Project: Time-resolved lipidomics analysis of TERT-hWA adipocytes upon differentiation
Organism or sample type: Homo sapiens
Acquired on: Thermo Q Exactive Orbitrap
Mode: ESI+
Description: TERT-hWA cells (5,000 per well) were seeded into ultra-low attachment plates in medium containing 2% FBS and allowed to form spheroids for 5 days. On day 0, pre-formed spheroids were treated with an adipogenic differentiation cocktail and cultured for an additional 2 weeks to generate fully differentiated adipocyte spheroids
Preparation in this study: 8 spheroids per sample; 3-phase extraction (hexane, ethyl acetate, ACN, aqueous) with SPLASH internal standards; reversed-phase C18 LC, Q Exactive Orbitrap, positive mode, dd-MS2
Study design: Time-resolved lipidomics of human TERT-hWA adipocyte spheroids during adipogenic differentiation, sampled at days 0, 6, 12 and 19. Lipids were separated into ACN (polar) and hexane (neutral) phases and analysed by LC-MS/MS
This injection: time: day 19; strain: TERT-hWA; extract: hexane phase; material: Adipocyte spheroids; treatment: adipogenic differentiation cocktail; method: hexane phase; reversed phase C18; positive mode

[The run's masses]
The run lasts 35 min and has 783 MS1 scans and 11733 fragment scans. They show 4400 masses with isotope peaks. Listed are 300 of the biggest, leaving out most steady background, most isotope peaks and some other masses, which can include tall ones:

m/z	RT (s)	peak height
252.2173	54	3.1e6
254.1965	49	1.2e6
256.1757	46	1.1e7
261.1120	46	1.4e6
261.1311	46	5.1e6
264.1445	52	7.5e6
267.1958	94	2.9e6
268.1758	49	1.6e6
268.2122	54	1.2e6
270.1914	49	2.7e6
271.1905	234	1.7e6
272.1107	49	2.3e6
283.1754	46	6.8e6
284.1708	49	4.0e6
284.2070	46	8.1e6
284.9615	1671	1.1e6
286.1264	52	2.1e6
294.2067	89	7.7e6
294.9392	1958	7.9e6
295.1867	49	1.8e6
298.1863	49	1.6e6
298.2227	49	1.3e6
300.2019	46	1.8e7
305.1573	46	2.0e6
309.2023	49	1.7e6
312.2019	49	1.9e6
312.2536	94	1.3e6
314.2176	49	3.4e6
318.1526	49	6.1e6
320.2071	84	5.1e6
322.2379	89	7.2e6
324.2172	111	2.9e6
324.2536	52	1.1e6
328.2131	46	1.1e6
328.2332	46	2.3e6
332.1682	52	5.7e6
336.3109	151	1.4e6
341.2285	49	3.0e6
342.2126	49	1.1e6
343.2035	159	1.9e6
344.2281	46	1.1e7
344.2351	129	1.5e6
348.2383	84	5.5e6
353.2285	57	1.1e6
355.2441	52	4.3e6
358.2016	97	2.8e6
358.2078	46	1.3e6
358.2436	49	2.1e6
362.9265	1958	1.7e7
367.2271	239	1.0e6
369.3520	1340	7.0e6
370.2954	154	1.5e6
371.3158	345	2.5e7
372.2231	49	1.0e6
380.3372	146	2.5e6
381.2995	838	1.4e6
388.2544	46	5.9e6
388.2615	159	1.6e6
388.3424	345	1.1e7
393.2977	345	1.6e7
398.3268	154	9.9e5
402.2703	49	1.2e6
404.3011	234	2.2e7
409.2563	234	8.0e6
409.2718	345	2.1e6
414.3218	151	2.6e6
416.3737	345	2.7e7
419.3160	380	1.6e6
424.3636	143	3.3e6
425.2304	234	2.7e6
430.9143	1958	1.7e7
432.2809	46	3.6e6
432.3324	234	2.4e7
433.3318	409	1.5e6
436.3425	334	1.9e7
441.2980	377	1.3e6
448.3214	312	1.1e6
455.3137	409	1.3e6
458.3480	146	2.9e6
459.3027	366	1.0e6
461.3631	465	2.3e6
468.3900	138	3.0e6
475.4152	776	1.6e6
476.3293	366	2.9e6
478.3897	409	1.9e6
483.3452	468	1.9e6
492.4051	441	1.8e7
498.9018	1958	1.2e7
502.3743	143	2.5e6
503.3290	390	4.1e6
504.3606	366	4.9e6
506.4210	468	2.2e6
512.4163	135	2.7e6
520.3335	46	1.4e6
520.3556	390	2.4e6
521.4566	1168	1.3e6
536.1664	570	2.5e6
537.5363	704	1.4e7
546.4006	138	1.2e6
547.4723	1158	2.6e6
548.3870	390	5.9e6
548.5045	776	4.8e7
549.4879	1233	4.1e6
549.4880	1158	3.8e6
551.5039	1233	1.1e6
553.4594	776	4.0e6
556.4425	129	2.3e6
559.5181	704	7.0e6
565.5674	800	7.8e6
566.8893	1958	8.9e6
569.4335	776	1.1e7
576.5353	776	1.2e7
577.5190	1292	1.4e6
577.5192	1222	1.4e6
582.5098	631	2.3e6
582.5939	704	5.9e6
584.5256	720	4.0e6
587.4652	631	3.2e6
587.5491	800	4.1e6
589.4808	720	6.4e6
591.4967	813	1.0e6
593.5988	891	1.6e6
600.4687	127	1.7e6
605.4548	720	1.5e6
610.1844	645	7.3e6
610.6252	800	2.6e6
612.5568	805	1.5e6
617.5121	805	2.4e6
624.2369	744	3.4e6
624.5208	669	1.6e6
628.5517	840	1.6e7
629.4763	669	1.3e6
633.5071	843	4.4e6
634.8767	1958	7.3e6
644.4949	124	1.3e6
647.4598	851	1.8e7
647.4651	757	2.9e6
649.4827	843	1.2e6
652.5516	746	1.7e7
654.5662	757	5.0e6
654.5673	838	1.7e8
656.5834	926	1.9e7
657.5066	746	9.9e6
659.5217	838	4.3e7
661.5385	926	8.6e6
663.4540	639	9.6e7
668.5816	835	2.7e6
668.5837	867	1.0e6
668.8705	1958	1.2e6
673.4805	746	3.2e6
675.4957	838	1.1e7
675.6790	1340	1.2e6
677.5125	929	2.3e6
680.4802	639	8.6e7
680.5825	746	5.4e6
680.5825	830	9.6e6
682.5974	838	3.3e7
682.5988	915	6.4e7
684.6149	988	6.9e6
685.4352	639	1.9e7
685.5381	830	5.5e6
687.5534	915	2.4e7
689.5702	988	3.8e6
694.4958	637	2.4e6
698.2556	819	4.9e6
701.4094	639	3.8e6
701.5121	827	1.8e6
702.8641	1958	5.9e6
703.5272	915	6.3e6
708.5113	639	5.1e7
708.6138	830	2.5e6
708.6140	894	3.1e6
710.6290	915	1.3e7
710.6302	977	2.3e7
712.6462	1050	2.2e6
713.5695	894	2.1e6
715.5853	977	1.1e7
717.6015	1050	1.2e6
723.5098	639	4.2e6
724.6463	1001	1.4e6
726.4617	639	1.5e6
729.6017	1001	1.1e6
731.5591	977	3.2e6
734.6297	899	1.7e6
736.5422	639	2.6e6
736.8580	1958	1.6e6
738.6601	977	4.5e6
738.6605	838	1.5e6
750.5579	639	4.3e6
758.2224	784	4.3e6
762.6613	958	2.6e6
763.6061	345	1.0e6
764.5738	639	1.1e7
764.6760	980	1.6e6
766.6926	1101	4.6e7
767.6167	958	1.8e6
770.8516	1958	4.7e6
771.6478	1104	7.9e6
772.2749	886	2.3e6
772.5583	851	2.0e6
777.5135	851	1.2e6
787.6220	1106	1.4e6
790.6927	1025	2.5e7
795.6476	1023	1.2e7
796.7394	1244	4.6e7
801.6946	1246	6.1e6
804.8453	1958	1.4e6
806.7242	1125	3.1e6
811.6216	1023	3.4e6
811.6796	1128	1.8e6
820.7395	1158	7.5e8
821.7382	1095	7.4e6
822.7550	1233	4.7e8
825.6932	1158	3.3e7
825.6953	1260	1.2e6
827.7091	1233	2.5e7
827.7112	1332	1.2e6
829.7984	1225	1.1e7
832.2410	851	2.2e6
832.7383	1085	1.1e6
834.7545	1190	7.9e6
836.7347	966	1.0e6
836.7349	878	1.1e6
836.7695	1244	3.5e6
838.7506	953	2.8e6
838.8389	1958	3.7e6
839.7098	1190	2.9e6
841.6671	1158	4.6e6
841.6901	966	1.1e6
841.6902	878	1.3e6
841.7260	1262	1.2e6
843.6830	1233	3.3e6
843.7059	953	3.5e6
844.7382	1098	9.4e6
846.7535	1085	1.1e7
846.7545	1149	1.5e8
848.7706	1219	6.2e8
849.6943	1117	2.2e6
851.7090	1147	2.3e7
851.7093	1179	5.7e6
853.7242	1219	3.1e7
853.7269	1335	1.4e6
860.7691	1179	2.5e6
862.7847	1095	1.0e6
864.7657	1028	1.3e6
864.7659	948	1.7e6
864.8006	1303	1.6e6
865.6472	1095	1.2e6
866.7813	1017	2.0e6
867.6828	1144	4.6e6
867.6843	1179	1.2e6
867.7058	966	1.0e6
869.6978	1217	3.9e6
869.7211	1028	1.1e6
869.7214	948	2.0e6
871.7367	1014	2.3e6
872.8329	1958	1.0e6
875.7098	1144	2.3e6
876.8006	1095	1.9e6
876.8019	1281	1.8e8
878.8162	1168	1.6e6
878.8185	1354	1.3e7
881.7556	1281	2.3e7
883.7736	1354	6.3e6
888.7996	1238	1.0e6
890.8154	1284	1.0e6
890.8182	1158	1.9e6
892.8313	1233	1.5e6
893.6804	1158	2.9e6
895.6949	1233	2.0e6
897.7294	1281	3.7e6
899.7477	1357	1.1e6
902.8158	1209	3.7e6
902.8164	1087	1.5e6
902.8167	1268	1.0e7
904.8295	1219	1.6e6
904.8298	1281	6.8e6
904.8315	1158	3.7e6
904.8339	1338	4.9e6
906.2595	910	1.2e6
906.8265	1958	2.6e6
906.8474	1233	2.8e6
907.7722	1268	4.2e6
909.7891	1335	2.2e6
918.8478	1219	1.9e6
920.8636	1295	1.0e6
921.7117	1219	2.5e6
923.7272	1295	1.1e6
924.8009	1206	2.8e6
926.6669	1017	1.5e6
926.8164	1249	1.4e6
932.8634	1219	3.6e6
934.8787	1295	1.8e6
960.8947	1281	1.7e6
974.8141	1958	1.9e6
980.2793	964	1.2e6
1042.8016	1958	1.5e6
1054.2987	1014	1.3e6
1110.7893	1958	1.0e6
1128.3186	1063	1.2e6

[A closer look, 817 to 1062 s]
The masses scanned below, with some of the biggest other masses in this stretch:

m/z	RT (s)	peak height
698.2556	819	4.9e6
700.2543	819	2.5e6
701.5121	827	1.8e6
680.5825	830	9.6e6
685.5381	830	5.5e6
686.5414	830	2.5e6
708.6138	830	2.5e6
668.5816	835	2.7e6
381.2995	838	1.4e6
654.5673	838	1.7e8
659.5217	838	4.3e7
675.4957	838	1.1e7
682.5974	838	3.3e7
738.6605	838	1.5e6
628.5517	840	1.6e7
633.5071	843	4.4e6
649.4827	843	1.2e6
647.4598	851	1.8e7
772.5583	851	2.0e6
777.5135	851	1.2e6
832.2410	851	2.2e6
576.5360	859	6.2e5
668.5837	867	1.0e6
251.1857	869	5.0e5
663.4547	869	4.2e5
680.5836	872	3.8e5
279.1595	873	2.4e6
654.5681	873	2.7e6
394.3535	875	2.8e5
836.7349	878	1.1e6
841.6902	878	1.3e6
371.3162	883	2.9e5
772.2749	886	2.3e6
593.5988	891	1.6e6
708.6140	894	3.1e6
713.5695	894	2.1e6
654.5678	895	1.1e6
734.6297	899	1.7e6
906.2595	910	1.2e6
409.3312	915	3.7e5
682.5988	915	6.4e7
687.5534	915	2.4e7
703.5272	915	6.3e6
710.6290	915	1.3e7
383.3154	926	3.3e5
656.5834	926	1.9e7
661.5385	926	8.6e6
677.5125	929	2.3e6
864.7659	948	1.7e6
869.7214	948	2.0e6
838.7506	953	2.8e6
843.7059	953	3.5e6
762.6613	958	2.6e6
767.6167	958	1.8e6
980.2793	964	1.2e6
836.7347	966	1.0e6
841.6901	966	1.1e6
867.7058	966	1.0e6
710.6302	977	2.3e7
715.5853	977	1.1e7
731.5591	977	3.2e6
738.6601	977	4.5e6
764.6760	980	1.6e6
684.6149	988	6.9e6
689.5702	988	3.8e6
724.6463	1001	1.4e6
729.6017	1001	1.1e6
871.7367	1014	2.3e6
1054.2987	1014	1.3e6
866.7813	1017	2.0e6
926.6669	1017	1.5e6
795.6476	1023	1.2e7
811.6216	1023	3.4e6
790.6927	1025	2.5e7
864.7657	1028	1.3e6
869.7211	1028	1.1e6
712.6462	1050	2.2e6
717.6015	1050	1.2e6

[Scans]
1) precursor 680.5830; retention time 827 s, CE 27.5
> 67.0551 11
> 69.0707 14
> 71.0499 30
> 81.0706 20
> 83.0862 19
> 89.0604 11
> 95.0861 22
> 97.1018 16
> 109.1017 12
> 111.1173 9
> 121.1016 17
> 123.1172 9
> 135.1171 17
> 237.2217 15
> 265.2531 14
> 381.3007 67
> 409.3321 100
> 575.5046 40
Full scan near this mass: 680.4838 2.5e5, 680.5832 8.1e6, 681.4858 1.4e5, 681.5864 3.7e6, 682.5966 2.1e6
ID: Lipid: TG 38:2 (C41H74O6, [M+NH4]+). Sum composition; the individual chains are not resolved.
Peak formulas, by exact mass: m/z 575.5046 C37H67O4+; m/z 409.3321 C25H45O4+; m/z 381.3007 C23H41O4+; m/z 265.2531 C18H33O+; m/z 237.2217 C16H29O+; m/z 135.1171 C10H15+; m/z 123.1172 C9H15+; m/z 121.1016 C9H13+; m/z 111.1173 C8H15+; m/z 109.1017 C8H13+; m/z 97.1018 C7H13+; m/z 95.0861 C7H11+; m/z 83.0862 C6H11+; m/z 81.0706 C6H9+; m/z 71.0499 C4H7O+; m/z 69.0707 C5H9+; m/z 67.0551 C5H7+

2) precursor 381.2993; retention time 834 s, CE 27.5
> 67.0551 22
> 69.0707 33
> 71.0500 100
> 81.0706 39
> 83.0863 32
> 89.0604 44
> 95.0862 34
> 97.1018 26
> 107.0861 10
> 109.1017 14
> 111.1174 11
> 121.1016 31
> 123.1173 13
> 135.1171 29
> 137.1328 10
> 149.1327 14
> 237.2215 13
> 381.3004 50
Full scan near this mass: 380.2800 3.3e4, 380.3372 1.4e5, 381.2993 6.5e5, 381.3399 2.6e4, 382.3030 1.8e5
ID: Ion formula C23H41O4+; adduct and structure open. Possibly formed in the source. Estimated probability 0.99.
Peak formulas, by exact mass: m/z 381.3004 C23H41O4+ precursor; m/z 237.2215 C16H29O+; m/z 149.1327 C11H17+; m/z 137.1328 C10H17+; m/z 135.1171 C10H15+; m/z 123.1173 C9H15+; m/z 121.1016 C9H13+; m/z 111.1174 C8H15+; m/z 109.1017 C8H13+; m/z 107.0861 C8H11+; m/z 97.1018 C7H13+; m/z 95.0862 C7H11+; m/z 83.0863 C6H11+; m/z 81.0706 C6H9+; m/z 71.0500 C4H7O+; m/z 69.0707 C5H9+; m/z 67.0551 C5H7+

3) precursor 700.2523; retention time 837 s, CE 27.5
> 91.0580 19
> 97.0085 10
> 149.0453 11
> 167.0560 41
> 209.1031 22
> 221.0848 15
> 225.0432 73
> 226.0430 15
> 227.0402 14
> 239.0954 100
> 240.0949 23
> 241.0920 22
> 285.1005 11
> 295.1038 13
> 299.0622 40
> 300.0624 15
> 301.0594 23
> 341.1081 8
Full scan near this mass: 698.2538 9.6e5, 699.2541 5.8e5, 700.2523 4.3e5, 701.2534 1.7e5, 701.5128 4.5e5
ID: By mass alone: 149.0453 C5H9O5+.

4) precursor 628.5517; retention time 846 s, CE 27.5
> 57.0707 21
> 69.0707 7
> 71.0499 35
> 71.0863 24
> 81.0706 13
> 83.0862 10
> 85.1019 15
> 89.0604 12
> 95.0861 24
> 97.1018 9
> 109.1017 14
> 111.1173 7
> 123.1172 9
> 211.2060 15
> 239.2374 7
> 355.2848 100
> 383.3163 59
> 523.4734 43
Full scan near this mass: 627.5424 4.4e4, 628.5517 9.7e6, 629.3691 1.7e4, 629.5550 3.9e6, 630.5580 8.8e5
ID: C37H74NO6+; most likely C37H70O6 as [M+NH4]+. No structure assigned. Estimated probability 0.99. Class: Glycerolipids.
Peak formulas, by exact mass: m/z 523.4734 C33H63O4+; m/z 383.3163 C23H43O4+; m/z 355.2848 C21H39O4+; m/z 239.2374 C16H31O+; m/z 211.2060 C14H27O+; m/z 123.1172 C9H15+; m/z 111.1173 C8H15+; m/z 109.1017 C8H13+; m/z 97.1018 C7H13+; m/z 95.0861 C7H11+; m/z 85.1019 C6H13+; m/z 83.0862 C6H11+; m/z 81.0706 C6H9+; m/z 71.0863 C5H11+; m/z 71.0499 C4H7O+; m/z 69.0707 C5H9+; m/z 57.0707 C4H9+

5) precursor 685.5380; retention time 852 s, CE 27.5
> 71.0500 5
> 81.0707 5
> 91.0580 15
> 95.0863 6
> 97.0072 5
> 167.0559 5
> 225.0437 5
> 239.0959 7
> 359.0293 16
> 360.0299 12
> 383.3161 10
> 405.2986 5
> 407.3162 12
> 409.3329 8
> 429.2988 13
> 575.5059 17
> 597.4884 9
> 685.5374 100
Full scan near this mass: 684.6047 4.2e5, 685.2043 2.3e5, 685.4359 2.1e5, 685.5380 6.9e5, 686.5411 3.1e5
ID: This mass peaks at the same time as that of scan 1, and the two masses fit one molecule, C41H74O6, as [M+NH4]+ there and [M+Na]+ here. That would make the ion C41H74NaO6+.
Peak formulas, by exact mass: m/z 685.5374 C41H74NaO6+ precursor; m/z 575.5059 C37H67O4+; m/z 429.2988 C25H42NaO4+; m/z 409.3329 C25H45O4+; m/z 405.2986 C23H42NaO4+; m/z 167.0559 C5H11O6+; m/z 95.0863 C7H11+; m/z 81.0707 C6H9+; m/z 71.0500 C4H7O+

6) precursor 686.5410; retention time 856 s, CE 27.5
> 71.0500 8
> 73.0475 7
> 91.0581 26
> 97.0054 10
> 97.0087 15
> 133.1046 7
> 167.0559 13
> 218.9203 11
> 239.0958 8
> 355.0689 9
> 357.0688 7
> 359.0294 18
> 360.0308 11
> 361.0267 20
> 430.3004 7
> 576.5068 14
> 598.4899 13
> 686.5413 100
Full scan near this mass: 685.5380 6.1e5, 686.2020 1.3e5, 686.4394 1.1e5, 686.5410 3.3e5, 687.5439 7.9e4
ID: Ion formula C41H74NaO6+; adduct and structure open. The selected precursor is its M+1 isotope peak.

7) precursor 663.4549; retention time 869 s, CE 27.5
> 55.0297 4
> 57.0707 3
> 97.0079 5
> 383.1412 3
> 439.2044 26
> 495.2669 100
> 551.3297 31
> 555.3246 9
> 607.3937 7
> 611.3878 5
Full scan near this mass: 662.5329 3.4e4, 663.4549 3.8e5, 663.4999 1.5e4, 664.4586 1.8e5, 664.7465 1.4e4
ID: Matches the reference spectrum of Tris(2,4-di-tert-butylphenyl)phosphate. Formula C42H63O4P, ion [M+H]+, structure CC(C)(C)c1ccc(OP(=O)(Oc2ccc(C(C)(C)C)cc2C(C)(C)C)Oc2ccc(C(C)(C)C)cc2C(C)(C)C)c(C(C)(C)C)c1. Compound class: Organic acids and derivatives / Organic phosphoric acids and derivatives.
Peak formulas, by exact mass: m/z 607.3937 C38H56O4P+ (C4H8 lost); m/z 551.3297 C34H48O4P+; m/z 495.2669 C30H40O4P+; m/z 439.2044 C26H32O4P+; m/z 383.1412 C22H24O4P+

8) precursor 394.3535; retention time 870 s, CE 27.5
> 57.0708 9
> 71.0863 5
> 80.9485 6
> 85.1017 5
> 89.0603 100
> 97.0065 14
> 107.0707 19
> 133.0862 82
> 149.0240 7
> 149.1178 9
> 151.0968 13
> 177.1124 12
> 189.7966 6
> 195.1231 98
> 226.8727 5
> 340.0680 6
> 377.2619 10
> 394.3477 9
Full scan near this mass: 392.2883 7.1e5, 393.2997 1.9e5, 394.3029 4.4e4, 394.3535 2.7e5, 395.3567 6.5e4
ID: C21H48NO5+; most likely C21H44O5 as [M+NH4]+. No structure assigned. Estimated probability 0.96. Class: Organooxygen compounds.
Possible structures for C21H44O5 [M+NH4]+ (probability): 2-[2-[2-(2-tridecoxyethoxy)ethoxy]ethoxy]ethanol, CCCCCCCCCCCCCOCCOCCOCCOCCO 13%; 2-[2-[2-(2-tridecan-7-yloxyethoxy)ethoxy]ethoxy]ethanol, CCCCCCC(CCCCCC)OCCOCCOCCOCCO 6%; CCCCCCCCCCCC(C)OCCOCCOCCOCCO (in silico) 4%; something else 77%
Peak formulas, by exact mass: m/z 195.1231 C8H19O5+; m/z 151.0968 C6H15O4+; m/z 149.1178 C7H17O3+; m/z 107.0707 C4H11O3+; m/z 85.1017 C6H13+; m/z 71.0863 C5H11+; m/z 57.0708 C4H9+

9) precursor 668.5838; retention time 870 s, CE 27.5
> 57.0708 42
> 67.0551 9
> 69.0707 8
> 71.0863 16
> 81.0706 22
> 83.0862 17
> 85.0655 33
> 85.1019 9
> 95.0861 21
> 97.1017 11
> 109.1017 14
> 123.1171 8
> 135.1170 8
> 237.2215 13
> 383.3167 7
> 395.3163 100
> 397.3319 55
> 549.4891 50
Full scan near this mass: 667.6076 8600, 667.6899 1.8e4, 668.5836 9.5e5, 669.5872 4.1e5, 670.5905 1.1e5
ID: Ion formula probably C40H78NO6+.
Peak formulas, by exact mass: m/z 549.4891 C35H65O4+; m/z 397.3319 C24H45O4+; m/z 395.3163 C24H43O4+; m/z 383.3167 C23H43O4+; m/z 237.2215 C16H29O+; m/z 135.1170 C10H15+; m/z 123.1171 C9H15+; m/z 109.1017 C8H13+; m/z 97.1017 C7H13+; m/z 95.0861 C7H11+; m/z 85.1019 C6H13+; m/z 85.0655 C5H9O+; m/z 83.0862 C6H11+; m/z 81.0706 C6H9+; m/z 71.0863 C5H11+; m/z 69.0707 C5H9+; m/z 67.0551 C5H7+; m/z 57.0708 C4H9+

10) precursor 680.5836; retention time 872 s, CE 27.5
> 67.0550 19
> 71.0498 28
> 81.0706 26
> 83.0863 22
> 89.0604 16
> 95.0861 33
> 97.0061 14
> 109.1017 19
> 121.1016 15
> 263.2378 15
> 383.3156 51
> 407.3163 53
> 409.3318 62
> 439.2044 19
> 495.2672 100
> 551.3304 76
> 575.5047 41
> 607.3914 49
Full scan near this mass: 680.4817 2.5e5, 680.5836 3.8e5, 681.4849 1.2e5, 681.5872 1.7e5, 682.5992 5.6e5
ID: [M+NH4]+ of TG 38:2, C41H74O6 (rule-based lipid annotation).
Peak formulas, by exact mass: m/z 575.5047 C37H67O4+; m/z 409.3318 C25H45O4+; m/z 407.3163 C25H43O4+; m/z 263.2378 C18H31O+; m/z 121.1016 C9H13+; m/z 109.1017 C8H13+; m/z 95.0861 C7H11+; m/z 83.0863 C6H11+; m/z 81.0706 C6H9+; m/z 71.0498 C4H7O+; m/z 67.0550 C5H7+

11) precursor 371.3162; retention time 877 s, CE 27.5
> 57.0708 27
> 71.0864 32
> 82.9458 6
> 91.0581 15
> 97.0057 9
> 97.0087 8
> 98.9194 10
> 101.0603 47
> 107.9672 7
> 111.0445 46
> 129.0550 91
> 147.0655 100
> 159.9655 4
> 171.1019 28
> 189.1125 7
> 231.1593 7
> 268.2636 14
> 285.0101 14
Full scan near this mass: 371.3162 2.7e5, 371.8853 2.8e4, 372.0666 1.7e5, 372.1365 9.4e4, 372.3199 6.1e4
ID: C22H42O4, [M+H]+: Di(2-ethylhexyl) adipate or an isomer (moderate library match). CCCCC(CC)COC(=O)CCCCC(=O)OCC(CC)CCCC. (Lipids and lipid-like molecules > Fatty Acyls).
Peak formulas, by exact mass: m/z 147.0655 C6H11O4+; m/z 129.0550 C6H9O3+; m/z 111.0445 C6H7O2+; m/z 101.0603 C5H9O2+; m/z 71.0864 C5H11+; m/z 57.0708 C4H9+

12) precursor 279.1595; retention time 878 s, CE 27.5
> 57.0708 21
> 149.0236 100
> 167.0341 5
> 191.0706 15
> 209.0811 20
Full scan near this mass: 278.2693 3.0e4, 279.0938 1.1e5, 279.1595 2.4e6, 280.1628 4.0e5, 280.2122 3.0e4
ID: C16H23O4+; most likely C16H22O4 as [M+H]+. No structure assigned. Estimated probability 0.96. Class: Benzene and substituted derivatives.
Possible structures for C16H22O4 [M+H]+ (probability): 2-O-pentan-2-yl 1-O-propyl benzene-1,2-dicarboxylate, CCCOC(=O)c1ccccc1C(=O)OC(C)CCC 6%; Dibutyl phthalate, CCCCOC(=O)c1ccccc1C(=O)OCCCC 4%; Diisobutyl phthalate, CC(C)COC(=O)c1ccccc1C(=O)OCC(C)C 3%; something else 87%
Peak formulas, by exact mass: m/z 209.0811 C11H13O4+ (C5H10 lost); m/z 191.0706 C11H11O3+ (C5H12O lost); m/z 167.0341 C8H7O4+; m/z 149.0236 C8H5O3+; m/z 57.0708 C4H9+

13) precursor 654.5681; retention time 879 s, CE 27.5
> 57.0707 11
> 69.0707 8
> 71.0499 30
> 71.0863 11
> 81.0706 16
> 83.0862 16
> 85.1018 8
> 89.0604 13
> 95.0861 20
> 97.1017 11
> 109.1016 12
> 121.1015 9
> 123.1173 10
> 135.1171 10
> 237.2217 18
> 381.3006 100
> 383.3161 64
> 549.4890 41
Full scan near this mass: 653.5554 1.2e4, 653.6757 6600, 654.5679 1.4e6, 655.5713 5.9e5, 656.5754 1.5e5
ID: triacylglycerol; TG 36:1; C39H72O6; [M+NH4]+. Sum composition; the individual chains are not resolved.
Peak formulas, by exact mass: m/z 549.4890 C35H65O4+; m/z 383.3161 C23H43O4+; m/z 381.3006 C23H41O4+; m/z 237.2217 C16H29O+; m/z 135.1171 C10H15+; m/z 123.1173 C9H15+; m/z 121.1015 C9H13+; m/z 109.1016 C8H13+; m/z 97.1017 C7H13+; m/z 95.0861 C7H11+; m/z 85.1018 C6H13+; m/z 83.0862 C6H11+; m/z 81.0706 C6H9+; m/z 71.0863 C5H11+; m/z 71.0499 C4H7O+; m/z 69.0707 C5H9+; m/z 57.0707 C4H9+

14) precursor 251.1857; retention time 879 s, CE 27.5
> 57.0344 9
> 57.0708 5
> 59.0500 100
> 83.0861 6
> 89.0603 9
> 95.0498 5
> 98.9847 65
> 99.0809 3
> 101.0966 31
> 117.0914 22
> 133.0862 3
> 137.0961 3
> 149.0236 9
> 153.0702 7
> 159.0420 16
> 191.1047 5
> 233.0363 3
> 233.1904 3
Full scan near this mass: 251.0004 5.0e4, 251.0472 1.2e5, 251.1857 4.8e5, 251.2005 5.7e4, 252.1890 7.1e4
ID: C12H27O5+; most likely C12H26O5 as [M+H]+. No structure assigned. Estimated probability 0.98. Class: Organooxygen compounds.
Possible structures for C12H26O5 [M+H]+ (probability): Tetrapropylene glycol, CC(O)COC(C)COC(C)COC(C)CO 31%; 1-[2-[2-(2-hydroxypropoxy)propoxy]propoxy]propan-2-ol, CC(O)COCC(C)OCC(C)OCC(C)O 6%; 3-[3-[3-(3-hydroxypropoxy)propoxy]propoxy]propan-1-ol, OCCCOCCCOCCCOCCCO 5%; CC(O)COC(C)COCC(C)OCC(C)O 3%; something else 55%
Peak formulas, by exact mass: m/z 117.0914 C6H13O2+; m/z 101.0966 C6H13O+; m/z 95.0498 C6H7O+; m/z 89.0603 C4H9O2+; m/z 83.0861 C6H11+; m/z 59.0500 C3H7O+; m/z 57.0708 C4H9+; m/z 57.0344 C3H5O+

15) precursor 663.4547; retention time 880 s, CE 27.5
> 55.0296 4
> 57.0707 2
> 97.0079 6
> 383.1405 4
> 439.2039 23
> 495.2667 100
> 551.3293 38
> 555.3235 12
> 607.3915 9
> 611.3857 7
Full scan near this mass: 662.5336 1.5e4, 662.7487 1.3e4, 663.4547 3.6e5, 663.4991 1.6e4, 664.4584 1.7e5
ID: Putatively Tris(2,4-di-tert-butylphenyl)phosphate (C42H63O4P, [M+H]+): CC(C)(C)c1ccc(OP(=O)(Oc2ccc(C(C)(C)C)cc2C(C)(C)C)Oc2ccc(C(C)(C)C)cc2C(C)(C)C)c(C(C)(C)C)c1 Isomers are not excluded. (Organic acids and derivatives / Organic phosphoric acids and derivatives).
Peak formulas, by exact mass: m/z 607.3915 C38H56O4P+ (C4H8 lost); m/z 551.3293 C34H48O4P+; m/z 495.2667 C30H40O4P+; m/z 439.2039 C26H32O4P+

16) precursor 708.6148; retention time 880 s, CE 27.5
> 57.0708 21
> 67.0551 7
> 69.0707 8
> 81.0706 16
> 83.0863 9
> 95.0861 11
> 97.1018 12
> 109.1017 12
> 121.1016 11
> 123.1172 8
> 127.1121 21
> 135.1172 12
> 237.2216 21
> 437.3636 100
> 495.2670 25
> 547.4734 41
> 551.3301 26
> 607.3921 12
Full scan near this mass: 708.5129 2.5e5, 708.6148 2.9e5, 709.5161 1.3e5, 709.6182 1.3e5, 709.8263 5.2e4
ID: Level 3: TG 40:2 | C43H78O6 | [M+NH4]+. Only the total of carbons and double bonds is known.
Peak formulas, by exact mass: m/z 547.4734 C35H63O4+; m/z 437.3636 C27H49O4+; m/z 237.2216 C16H29O+; m/z 135.1172 C10H15+; m/z 127.1121 C8H15O+; m/z 123.1172 C9H15+; m/z 121.1016 C9H13+; m/z 109.1017 C8H13+; m/z 97.1018 C7H13+; m/z 95.0861 C7H11+; m/z 83.0863 C6H11+; m/z 81.0706 C6H9+; m/z 69.0707 C5H9+; m/z 67.0551 C5H7+; m/z 57.0708 C4H9+

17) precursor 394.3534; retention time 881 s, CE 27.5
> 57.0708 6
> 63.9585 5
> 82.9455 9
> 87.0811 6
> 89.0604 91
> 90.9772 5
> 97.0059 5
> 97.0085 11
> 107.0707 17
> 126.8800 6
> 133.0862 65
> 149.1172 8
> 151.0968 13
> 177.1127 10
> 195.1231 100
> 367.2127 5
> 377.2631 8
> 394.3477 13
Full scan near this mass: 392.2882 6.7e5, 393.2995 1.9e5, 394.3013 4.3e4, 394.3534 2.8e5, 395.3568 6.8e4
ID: C21H48NO5+; most likely C21H44O5 as [M+NH4]+. No structure assigned. Estimated probability 0.95. Class: Organooxygen compounds.
Possible structures for C21H44O5 [M+NH4]+ (probability): 2-[2-[2-(2-tridecoxyethoxy)ethoxy]ethoxy]ethanol, CCCCCCCCCCCCCOCCOCCOCCOCCO 13%; 2-[2-[2-(2-tridecan-7-yloxyethoxy)ethoxy]ethoxy]ethanol, CCCCCCC(CCCCCC)OCCOCCOCCOCCO 6%; CCCCCCCCCCCC(C)OCCOCCOCCOCCO (in silico) 4%; something else 77%
Peak formulas, by exact mass: m/z 195.1231 C8H19O5+; m/z 151.0968 C6H15O4+; m/z 149.1172 C7H17O3+; m/z 107.0707 C4H11O3+; m/z 87.0811 C5H11O+; m/z 57.0708 C4H9+

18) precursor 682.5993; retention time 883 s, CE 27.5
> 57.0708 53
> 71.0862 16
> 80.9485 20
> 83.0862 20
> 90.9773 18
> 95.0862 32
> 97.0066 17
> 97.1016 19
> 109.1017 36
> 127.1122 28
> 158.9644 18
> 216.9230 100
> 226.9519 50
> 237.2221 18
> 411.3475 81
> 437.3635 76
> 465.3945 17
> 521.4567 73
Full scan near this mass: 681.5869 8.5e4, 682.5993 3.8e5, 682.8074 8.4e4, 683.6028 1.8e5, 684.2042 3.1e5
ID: triacylglycerol; TG 38:1; C41H76O6; [M+NH4]+. Only the total of carbons and double bonds is known.
Peak formulas, by exact mass: m/z 465.3945 C29H53O4+; m/z 437.3635 C27H49O4+; m/z 411.3475 C25H47O4+; m/z 237.2221 C16H29O+; m/z 127.1122 C8H15O+; m/z 109.1017 C8H13+; m/z 97.1016 C7H13+; m/z 95.0862 C7H11+; m/z 83.0862 C6H11+; m/z 71.0862 C5H11+; m/z 57.0708 C4H9+

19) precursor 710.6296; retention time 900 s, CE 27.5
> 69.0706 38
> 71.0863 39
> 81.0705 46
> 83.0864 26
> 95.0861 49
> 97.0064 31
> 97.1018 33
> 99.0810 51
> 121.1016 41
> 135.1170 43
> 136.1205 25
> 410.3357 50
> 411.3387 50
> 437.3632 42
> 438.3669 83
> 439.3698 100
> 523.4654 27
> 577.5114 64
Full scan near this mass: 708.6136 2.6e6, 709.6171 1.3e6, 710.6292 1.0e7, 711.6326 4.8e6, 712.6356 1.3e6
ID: Ion formula probably C43H84NO6+.

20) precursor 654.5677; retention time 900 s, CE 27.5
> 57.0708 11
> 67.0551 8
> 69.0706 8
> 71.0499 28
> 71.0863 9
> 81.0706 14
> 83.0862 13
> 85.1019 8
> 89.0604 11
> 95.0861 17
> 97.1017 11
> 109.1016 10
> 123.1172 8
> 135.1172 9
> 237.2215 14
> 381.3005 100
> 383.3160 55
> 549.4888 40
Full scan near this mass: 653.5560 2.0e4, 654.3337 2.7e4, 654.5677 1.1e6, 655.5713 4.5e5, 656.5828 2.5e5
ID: triacylglycerol; TG 36:1; C39H72O6; [M+NH4]+. Only the total of carbons and double bonds is known.
Peak formulas, by exact mass: m/z 549.4888 C35H65O4+; m/z 383.3160 C23H43O4+; m/z 381.3005 C23H41O4+; m/z 237.2215 C16H29O+; m/z 135.1172 C10H15+; m/z 123.1172 C9H15+; m/z 109.1016 C8H13+; m/z 97.1017 C7H13+; m/z 95.0861 C7H11+; m/z 85.1019 C6H13+; m/z 83.0862 C6H11+; m/z 81.0706 C6H9+; m/z 71.0863 C5H11+; m/z 71.0499 C4H7O+; m/z 69.0706 C5H9+; m/z 67.0551 C5H7+; m/z 57.0708 C4H9+

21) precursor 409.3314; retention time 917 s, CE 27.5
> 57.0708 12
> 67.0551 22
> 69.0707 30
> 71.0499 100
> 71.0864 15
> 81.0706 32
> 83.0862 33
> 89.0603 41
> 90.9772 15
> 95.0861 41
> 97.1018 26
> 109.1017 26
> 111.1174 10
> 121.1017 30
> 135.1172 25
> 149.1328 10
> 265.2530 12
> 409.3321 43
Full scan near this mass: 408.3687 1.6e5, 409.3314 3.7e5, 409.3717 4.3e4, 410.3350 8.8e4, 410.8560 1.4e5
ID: Ion formula C25H45O4+; adduct and structure open. Possibly formed in the source. Estimated probability 0.98.
Peak formulas, by exact mass: m/z 409.3321 C25H45O4+ precursor; m/z 265.2530 C18H33O+; m/z 149.1328 C11H17+; m/z 135.1172 C10H15+; m/z 121.1017 C9H13+; m/z 111.1174 C8H15+; m/z 109.1017 C8H13+; m/z 97.1018 C7H13+; m/z 95.0861 C7H11+; m/z 83.0862 C6H11+; m/z 81.0706 C6H9+; m/z 71.0864 C5H11+; m/z 71.0499 C4H7O+; m/z 69.0707 C5H9+; m/z 67.0551 C5H7+; m/z 57.0708 C4H9+

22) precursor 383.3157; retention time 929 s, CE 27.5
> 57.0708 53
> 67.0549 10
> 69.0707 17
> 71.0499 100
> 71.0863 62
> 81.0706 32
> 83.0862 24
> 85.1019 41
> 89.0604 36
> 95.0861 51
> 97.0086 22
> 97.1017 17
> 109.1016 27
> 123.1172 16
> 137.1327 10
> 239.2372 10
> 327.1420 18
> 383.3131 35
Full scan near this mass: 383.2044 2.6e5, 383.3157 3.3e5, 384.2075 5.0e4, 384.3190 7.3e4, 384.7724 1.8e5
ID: Ion formula C23H43O4+; adduct and structure open. Estimated probability 1.00. Class: Glycerolipids. Possibly formed in the source.
Peak formulas, by exact mass: m/z 383.3131 C23H43O4+ precursor; m/z 239.2372 C16H31O+; m/z 137.1327 C10H17+; m/z 123.1172 C9H15+; m/z 109.1016 C8H13+; m/z 97.1017 C7H13+; m/z 95.0861 C7H11+; m/z 85.1019 C6H13+; m/z 83.0862 C6H11+; m/z 81.0706 C6H9+; m/z 71.0863 C5H11+; m/z 71.0499 C4H7O+; m/z 69.0707 C5H9+; m/z 67.0549 C5H7+; m/z 57.0708 C4H9+

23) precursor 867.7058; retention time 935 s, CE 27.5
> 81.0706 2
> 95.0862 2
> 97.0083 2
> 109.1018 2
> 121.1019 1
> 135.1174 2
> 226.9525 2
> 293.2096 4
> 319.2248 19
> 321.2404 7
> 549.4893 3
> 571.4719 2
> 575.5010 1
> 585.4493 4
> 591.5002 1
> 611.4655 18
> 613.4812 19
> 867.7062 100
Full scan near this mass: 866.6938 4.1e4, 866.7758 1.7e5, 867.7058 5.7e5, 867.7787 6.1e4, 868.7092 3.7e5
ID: C53H96NaO7+; most likely C53H96O7 as [M+Na]+. No structure assigned. Estimated probability 0.93. Class: Fatty Acyls.
Peak formulas, by exact mass: m/z 867.7062 C53H96NaO7+ precursor; m/z 613.4812 C37H66NaO5+; m/z 611.4655 C37H64NaO5+; m/z 571.4719 C35H64NaO4+; m/z 321.2404 C18H34NaO3+; m/z 319.2248 C18H32NaO3+; m/z 293.2096 C16H30NaO3+; m/z 135.1174 C10H15+; m/z 121.1019 C9H13+; m/z 109.1018 C8H13+; m/z 95.0862 C7H11+; m/z 81.0706 C6H9+

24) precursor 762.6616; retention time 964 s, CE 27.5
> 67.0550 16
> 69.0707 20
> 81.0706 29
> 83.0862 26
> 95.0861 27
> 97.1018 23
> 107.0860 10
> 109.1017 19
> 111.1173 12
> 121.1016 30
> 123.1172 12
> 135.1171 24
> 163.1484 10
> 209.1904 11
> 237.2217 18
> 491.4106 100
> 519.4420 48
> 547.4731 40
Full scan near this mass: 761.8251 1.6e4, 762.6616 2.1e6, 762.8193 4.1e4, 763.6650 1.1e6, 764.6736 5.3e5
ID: Level 3: TG 44:3 | C47H84O6 | [M+NH4]+. Sum composition; the individual chains are not resolved.
Peak formulas, by exact mass: m/z 547.4731 C35H63O4+; m/z 519.4420 C33H59O4+; m/z 491.4106 C31H55O4+; m/z 237.2217 C16H29O+; m/z 209.1904 C14H25O+; m/z 163.1484 C12H19+; m/z 135.1171 C10H15+; m/z 123.1172 C9H15+; m/z 121.1016 C9H13+; m/z 111.1173 C8H15+; m/z 109.1017 C8H13+; m/z 107.0860 C8H11+; m/z 97.1018 C7H13+; m/z 95.0861 C7H11+; m/z 83.0862 C6H11+; m/z 81.0706 C6H9+; m/z 69.0707 C5H9+; m/z 67.0550 C5H7+

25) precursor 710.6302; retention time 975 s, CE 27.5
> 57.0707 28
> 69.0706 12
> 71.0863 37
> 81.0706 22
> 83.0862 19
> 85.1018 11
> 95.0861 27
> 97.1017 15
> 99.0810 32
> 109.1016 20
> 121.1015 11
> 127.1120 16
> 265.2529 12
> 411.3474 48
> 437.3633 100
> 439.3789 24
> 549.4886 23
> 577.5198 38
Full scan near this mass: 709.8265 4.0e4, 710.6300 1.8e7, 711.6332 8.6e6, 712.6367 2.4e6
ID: Level 3: TG 40:1 | C43H80O6 | [M+NH4]+.
Peak formulas, by exact mass: m/z 577.5198 C37H69O4+; m/z 549.4886 C35H65O4+; m/z 439.3789 C27H51O4+; m/z 437.3633 C27H49O4+; m/z 411.3474 C25H47O4+; m/z 265.2529 C18H33O+; m/z 127.1120 C8H15O+; m/z 121.1015 C9H13+; m/z 109.1016 C8H13+; m/z 99.0810 C6H11O+; m/z 97.1017 C7H13+; m/z 95.0861 C7H11+; m/z 85.1018 C6H13+; m/z 83.0862 C6H11+; m/z 81.0706 C6H9+; m/z 71.0863 C5H11+; m/z 69.0706 C5H9+; m/z 57.0707 C4H9+

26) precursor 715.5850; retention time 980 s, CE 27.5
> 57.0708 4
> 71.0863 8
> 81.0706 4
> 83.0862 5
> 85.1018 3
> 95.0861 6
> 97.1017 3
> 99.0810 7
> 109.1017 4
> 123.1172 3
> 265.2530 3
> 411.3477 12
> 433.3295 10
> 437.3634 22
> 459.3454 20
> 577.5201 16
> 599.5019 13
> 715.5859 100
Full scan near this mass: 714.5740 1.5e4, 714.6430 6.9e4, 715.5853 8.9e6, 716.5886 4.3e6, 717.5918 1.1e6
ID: Elutes with scan 25, and together they fit one molecule, C43H80O6, as [M+NH4]+ there and [M+Na]+ here. So this ion is probably C43H80NaO6+.
Peak formulas, by exact mass: m/z 715.5859 C43H80NaO6+ precursor; m/z 599.5019 C37H68NaO4+; m/z 459.3454 C27H48NaO4+; m/z 433.3295 C25H46NaO4+; m/z 265.2530 C18H33O+; m/z 123.1172 C9H15+; m/z 109.1017 C8H13+; m/z 99.0810 C6H11O+; m/z 97.1017 C7H13+; m/z 95.0861 C7H11+; m/z 85.1018 C6H13+; m/z 83.0862 C6H11+; m/z 81.0706 C6H9+; m/z 71.0863 C5H11+; m/z 57.0708 C4H9+

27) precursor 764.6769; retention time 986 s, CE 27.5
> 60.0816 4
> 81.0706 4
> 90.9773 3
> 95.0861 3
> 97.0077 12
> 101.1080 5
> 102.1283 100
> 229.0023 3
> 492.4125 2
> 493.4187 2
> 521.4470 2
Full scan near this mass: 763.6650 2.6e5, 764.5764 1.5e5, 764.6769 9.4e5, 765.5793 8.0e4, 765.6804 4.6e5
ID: Ion formula C47H90NO6+; adduct and structure open. Estimated probability 0.90. Class: Glycerolipids.

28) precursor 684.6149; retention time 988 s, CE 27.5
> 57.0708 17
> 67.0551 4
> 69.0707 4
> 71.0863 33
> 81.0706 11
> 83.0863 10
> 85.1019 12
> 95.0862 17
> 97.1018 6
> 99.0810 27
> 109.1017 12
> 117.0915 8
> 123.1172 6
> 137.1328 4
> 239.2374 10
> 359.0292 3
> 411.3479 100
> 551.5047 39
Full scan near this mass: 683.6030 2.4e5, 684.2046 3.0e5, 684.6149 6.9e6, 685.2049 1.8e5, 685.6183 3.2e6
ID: Lipid: TG 38:0 (C41H78O6, [M+NH4]+).
Peak formulas, by exact mass: m/z 551.5047 C35H67O4+; m/z 411.3479 C25H47O4+; m/z 239.2374 C16H31O+; m/z 137.1328 C10H17+; m/z 123.1172 C9H15+; m/z 117.0915 C6H13O2+; m/z 109.1017 C8H13+; m/z 99.0810 C6H11O+; m/z 97.1018 C7H13+; m/z 95.0862 C7H11+; m/z 85.1019 C6H13+; m/z 83.0863 C6H11+; m/z 81.0706 C6H9+; m/z 71.0863 C5H11+; m/z 69.0707 C5H9+; m/z 57.0708 C4H9+

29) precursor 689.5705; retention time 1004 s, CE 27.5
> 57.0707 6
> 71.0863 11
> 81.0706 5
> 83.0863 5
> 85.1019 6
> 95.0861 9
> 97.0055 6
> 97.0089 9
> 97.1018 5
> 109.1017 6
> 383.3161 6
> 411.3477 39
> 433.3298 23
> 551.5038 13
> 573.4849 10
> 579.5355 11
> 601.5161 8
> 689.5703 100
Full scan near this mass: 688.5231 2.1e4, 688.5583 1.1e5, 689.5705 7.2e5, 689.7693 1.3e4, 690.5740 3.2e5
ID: This mass peaks at the same time as that of scan 28, and the two masses fit one molecule, C41H78O6, as [M+NH4]+ there and [M+Na]+ here. So this ion is probably C41H78NaO6+.
Peak formulas, by exact mass: m/z 689.5703 C41H78NaO6+ precursor; m/z 433.3298 C25H46NaO4+; m/z 109.1017 C8H13+; m/z 97.1018 C7H13+; m/z 95.0861 C7H11+; m/z 85.1019 C6H13+; m/z 83.0863 C6H11+; m/z 81.0706 C6H9+; m/z 71.0863 C5H11+; m/z 57.0707 C4H9+

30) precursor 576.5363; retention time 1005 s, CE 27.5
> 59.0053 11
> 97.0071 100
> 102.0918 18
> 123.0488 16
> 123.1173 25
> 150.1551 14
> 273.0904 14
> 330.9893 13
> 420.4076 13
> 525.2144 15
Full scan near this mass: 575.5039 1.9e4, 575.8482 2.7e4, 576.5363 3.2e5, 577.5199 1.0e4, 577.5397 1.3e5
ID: By mass alone: 123.1173 C9H15+, 102.0918 C5H12NO+.

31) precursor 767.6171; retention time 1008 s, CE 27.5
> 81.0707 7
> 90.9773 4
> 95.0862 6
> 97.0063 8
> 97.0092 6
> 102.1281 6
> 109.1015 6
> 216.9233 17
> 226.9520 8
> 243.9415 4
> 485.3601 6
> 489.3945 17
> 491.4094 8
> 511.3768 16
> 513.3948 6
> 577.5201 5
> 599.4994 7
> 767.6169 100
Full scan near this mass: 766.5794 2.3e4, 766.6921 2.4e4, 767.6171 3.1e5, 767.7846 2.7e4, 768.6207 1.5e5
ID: This mass peaks at the same time as that of scan 24, and together they fit one molecule, C47H84O6, as [M+NH4]+ there and [M+Na]+ here. The ion is then C47H84NaO6+.
Peak formulas, by exact mass: m/z 767.6169 C47H84NaO6+ precursor; m/z 511.3768 C31H52NaO4+; m/z 491.4094 C29H56NaO4+; m/z 109.1015 C8H13+; m/z 95.0862 C7H11+; m/z 81.0707 C6H9+

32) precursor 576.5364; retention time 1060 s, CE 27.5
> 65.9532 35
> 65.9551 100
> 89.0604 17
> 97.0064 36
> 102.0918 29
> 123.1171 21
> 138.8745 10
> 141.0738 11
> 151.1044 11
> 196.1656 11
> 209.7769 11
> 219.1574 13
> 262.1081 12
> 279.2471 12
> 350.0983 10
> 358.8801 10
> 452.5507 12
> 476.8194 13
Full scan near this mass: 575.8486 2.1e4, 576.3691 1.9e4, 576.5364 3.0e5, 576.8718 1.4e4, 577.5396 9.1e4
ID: By mass alone: 123.1171 C9H15+, 102.0918 C5H12NO+, 89.0604 C4H9O2+. Often a marker: 89.0604 (polyethylene glycol unit); isomers are possible.

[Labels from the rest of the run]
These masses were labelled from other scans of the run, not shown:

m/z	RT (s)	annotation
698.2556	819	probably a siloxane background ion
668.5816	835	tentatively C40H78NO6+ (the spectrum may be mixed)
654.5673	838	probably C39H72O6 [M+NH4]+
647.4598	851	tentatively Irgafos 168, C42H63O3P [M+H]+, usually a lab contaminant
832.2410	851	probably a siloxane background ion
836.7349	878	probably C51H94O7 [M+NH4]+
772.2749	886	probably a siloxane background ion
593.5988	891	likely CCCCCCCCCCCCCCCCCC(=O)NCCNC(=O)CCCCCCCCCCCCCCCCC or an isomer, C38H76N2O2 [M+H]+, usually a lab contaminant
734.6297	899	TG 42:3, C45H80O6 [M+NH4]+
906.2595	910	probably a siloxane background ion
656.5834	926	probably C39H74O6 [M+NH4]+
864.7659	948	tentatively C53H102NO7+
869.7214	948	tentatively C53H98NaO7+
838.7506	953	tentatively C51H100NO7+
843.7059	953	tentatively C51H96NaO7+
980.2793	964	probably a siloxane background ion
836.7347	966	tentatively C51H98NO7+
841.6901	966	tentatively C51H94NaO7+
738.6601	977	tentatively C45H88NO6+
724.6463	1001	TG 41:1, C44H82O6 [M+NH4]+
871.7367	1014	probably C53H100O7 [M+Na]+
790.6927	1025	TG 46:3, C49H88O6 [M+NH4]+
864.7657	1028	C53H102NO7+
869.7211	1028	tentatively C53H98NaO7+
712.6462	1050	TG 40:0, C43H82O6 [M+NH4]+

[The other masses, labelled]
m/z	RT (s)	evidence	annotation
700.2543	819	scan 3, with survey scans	probably an isotope peak of 698.2556
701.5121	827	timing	probably [M+K]+ of the molecule that gives 680.5825 (TG 38:2)
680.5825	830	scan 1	TG 38:2, C41H74O6 [M+NH4]+
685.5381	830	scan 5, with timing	probably [M+Na]+ of the molecule that gives 680.5825 (TG 38:2)
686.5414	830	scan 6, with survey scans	probably an isotope peak of 685.5381
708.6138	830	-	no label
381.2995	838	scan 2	C23H41O4+
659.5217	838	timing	probably [M+Na]+ of the molecule that gives 654.5673 (C39H72O6)
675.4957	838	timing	probably [M+K]+ of the molecule that gives 654.5673 (C39H72O6)
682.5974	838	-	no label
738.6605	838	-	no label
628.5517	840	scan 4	probably C37H70O6 [M+NH4]+
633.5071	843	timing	probably [M+Na]+ of the molecule that gives 628.5517 (C37H70O6)
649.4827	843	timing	probably [M+K]+ of the molecule that gives 628.5517 (C37H70O6)
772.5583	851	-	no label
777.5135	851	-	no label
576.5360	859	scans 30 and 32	no label
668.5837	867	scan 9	tentatively C40H78NO6+
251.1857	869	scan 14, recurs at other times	probably C12H26O5 [M+H]+ (perhaps background, or a peak's tail)
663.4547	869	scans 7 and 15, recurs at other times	putatively Tris(2,4-di-tert-butylphenyl)phosphate, C42H63O4P [M+H]+, usually a lab contaminant (perhaps background, or a peak's tail)
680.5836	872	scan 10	TG 38:2, C41H74O6 [M+NH4]+
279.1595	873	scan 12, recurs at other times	probably C16H22O4 [M+H]+ (perhaps background, or a peak's tail)
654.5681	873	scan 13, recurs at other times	TG 36:1, C39H72O6 [M+NH4]+ (perhaps background, or a peak's tail)
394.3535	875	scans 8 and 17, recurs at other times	probably C21H44O5 [M+NH4]+ (perhaps background, or a peak's tail)
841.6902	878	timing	probably [M+Na]+ of the molecule that gives 836.7349 (C51H94O7)
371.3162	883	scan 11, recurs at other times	tentatively Di(2-ethylhexyl) adipate or an isomer, C22H42O4 [M+H]+, usually a lab contaminant (perhaps background, or a peak's tail)
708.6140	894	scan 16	TG 40:2, C43H78O6 [M+NH4]+
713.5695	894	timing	probably [M+Na]+ of the molecule that gives 708.6140 (TG 40:2)
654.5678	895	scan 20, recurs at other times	TG 36:1, C39H72O6 [M+NH4]+ (perhaps background, or a peak's tail)
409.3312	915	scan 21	C25H45O4+
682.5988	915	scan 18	TG 38:1, C41H76O6 [M+NH4]+
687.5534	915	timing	probably [M+Na]+ of the molecule that gives 682.5988 (TG 38:1)
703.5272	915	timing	probably [M+K]+ of the molecule that gives 682.5988 (TG 38:1)
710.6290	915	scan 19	tentatively C43H84NO6+
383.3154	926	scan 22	C23H43O4+
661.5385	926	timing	probably [M+Na]+ of the molecule that gives 656.5834 (C39H74O6)
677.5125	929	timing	probably [M+K]+ of the molecule that gives 656.5834 (C39H74O6)
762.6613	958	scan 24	TG 44:3, C47H84O6 [M+NH4]+
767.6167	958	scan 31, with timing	probably [M+Na]+ of the molecule that gives 762.6613 (TG 44:3)
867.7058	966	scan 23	probably C53H96O7 [M+Na]+
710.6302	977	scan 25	TG 40:1, C43H80O6 [M+NH4]+
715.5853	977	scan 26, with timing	probably [M+Na]+ of the molecule that gives 710.6302 (TG 40:1)
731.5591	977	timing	probably [M+K]+ of the molecule that gives 710.6302 (TG 40:1)
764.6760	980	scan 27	C47H90NO6+
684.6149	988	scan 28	TG 38:0, C41H78O6 [M+NH4]+
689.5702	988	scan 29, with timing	probably [M+Na]+ of the molecule that gives 684.6149 (TG 38:0)
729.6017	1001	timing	probably [M+Na]+ of the molecule that gives 724.6463 (TG 41:1)
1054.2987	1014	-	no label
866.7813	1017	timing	probably [M+NH4]+ of the molecule that gives 871.7367 (C53H100O7)
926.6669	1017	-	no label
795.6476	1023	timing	probably [M+Na]+ of the molecule that gives 790.6927 (TG 46:3)
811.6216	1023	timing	probably [M+K]+ of the molecule that gives 790.6927 (TG 46:3)
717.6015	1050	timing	probably [M+Na]+ of the molecule that gives 712.6462 (TG 40:0)

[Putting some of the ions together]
- At 830 s, 3 masses probably come from one molecule, TG 38:2 (C41H74O6): 680.5825 [M+NH4]+, 685.5381 [M+Na]+ and 701.5121 [M+K]+.
- At 838 s, 3 masses probably come from one molecule, C39H72O6: 654.5673 [M+NH4]+, 659.5217 [M+Na]+ and 675.4957 [M+K]+.
- At 840 s, 3 masses probably come from one molecule, C37H70O6: 628.5517 [M+NH4]+, 633.5071 [M+Na]+ and 649.4827 [M+K]+.
- At 878 s, 2 masses probably come from one molecule, C51H94O7: 836.7349 [M+NH4]+ and 841.6902 [M+Na]+.
- At 894 s, 2 masses probably come from one molecule, TG 40:2 (C43H78O6): 708.6140 [M+NH4]+ and 713.5695 [M+Na]+.
- At 915 s, 3 masses probably come from one molecule, TG 38:1 (C41H76O6): 682.5988 [M+NH4]+, 687.5534 [M+Na]+ and 703.5272 [M+K]+.
- At 926 s, 3 masses probably come from one molecule, C39H74O6: 656.5834 [M+NH4]+, 661.5385 [M+Na]+ and 677.5125 [M+K]+.
- At 958 s, 2 masses probably come from one molecule, TG 44:3 (C47H84O6): 762.6613 [M+NH4]+ and 767.6167 [M+Na]+.
- At 977 s, 3 masses probably come from one molecule, TG 40:1 (C43H80O6): 710.6302 [M+NH4]+, 715.5853 [M+Na]+ and 731.5591 [M+K]+.
- At 988 s, 2 masses probably come from one molecule, TG 38:0 (C41H78O6): 684.6149 [M+NH4]+ and 689.5702 [M+Na]+.
- At 1001 s, 2 masses probably come from one molecule, TG 41:1 (C44H82O6): 724.6463 [M+NH4]+ and 729.6017 [M+Na]+.
- At 1014 s, 2 masses probably come from one molecule, C53H100O7: 871.7367 [M+Na]+ and 866.7813 [M+NH4]+.
- At 1025 s, 3 masses probably come from one molecule, TG 46:3 (C49H88O6): 790.6927 [M+NH4]+, 795.6476 [M+Na]+ and 811.6216 [M+K]+.
- At 1050 s, 2 masses probably come from one molecule, TG 40:0 (C43H82O6): 712.6462 [M+NH4]+ and 717.6015 [M+Na]+.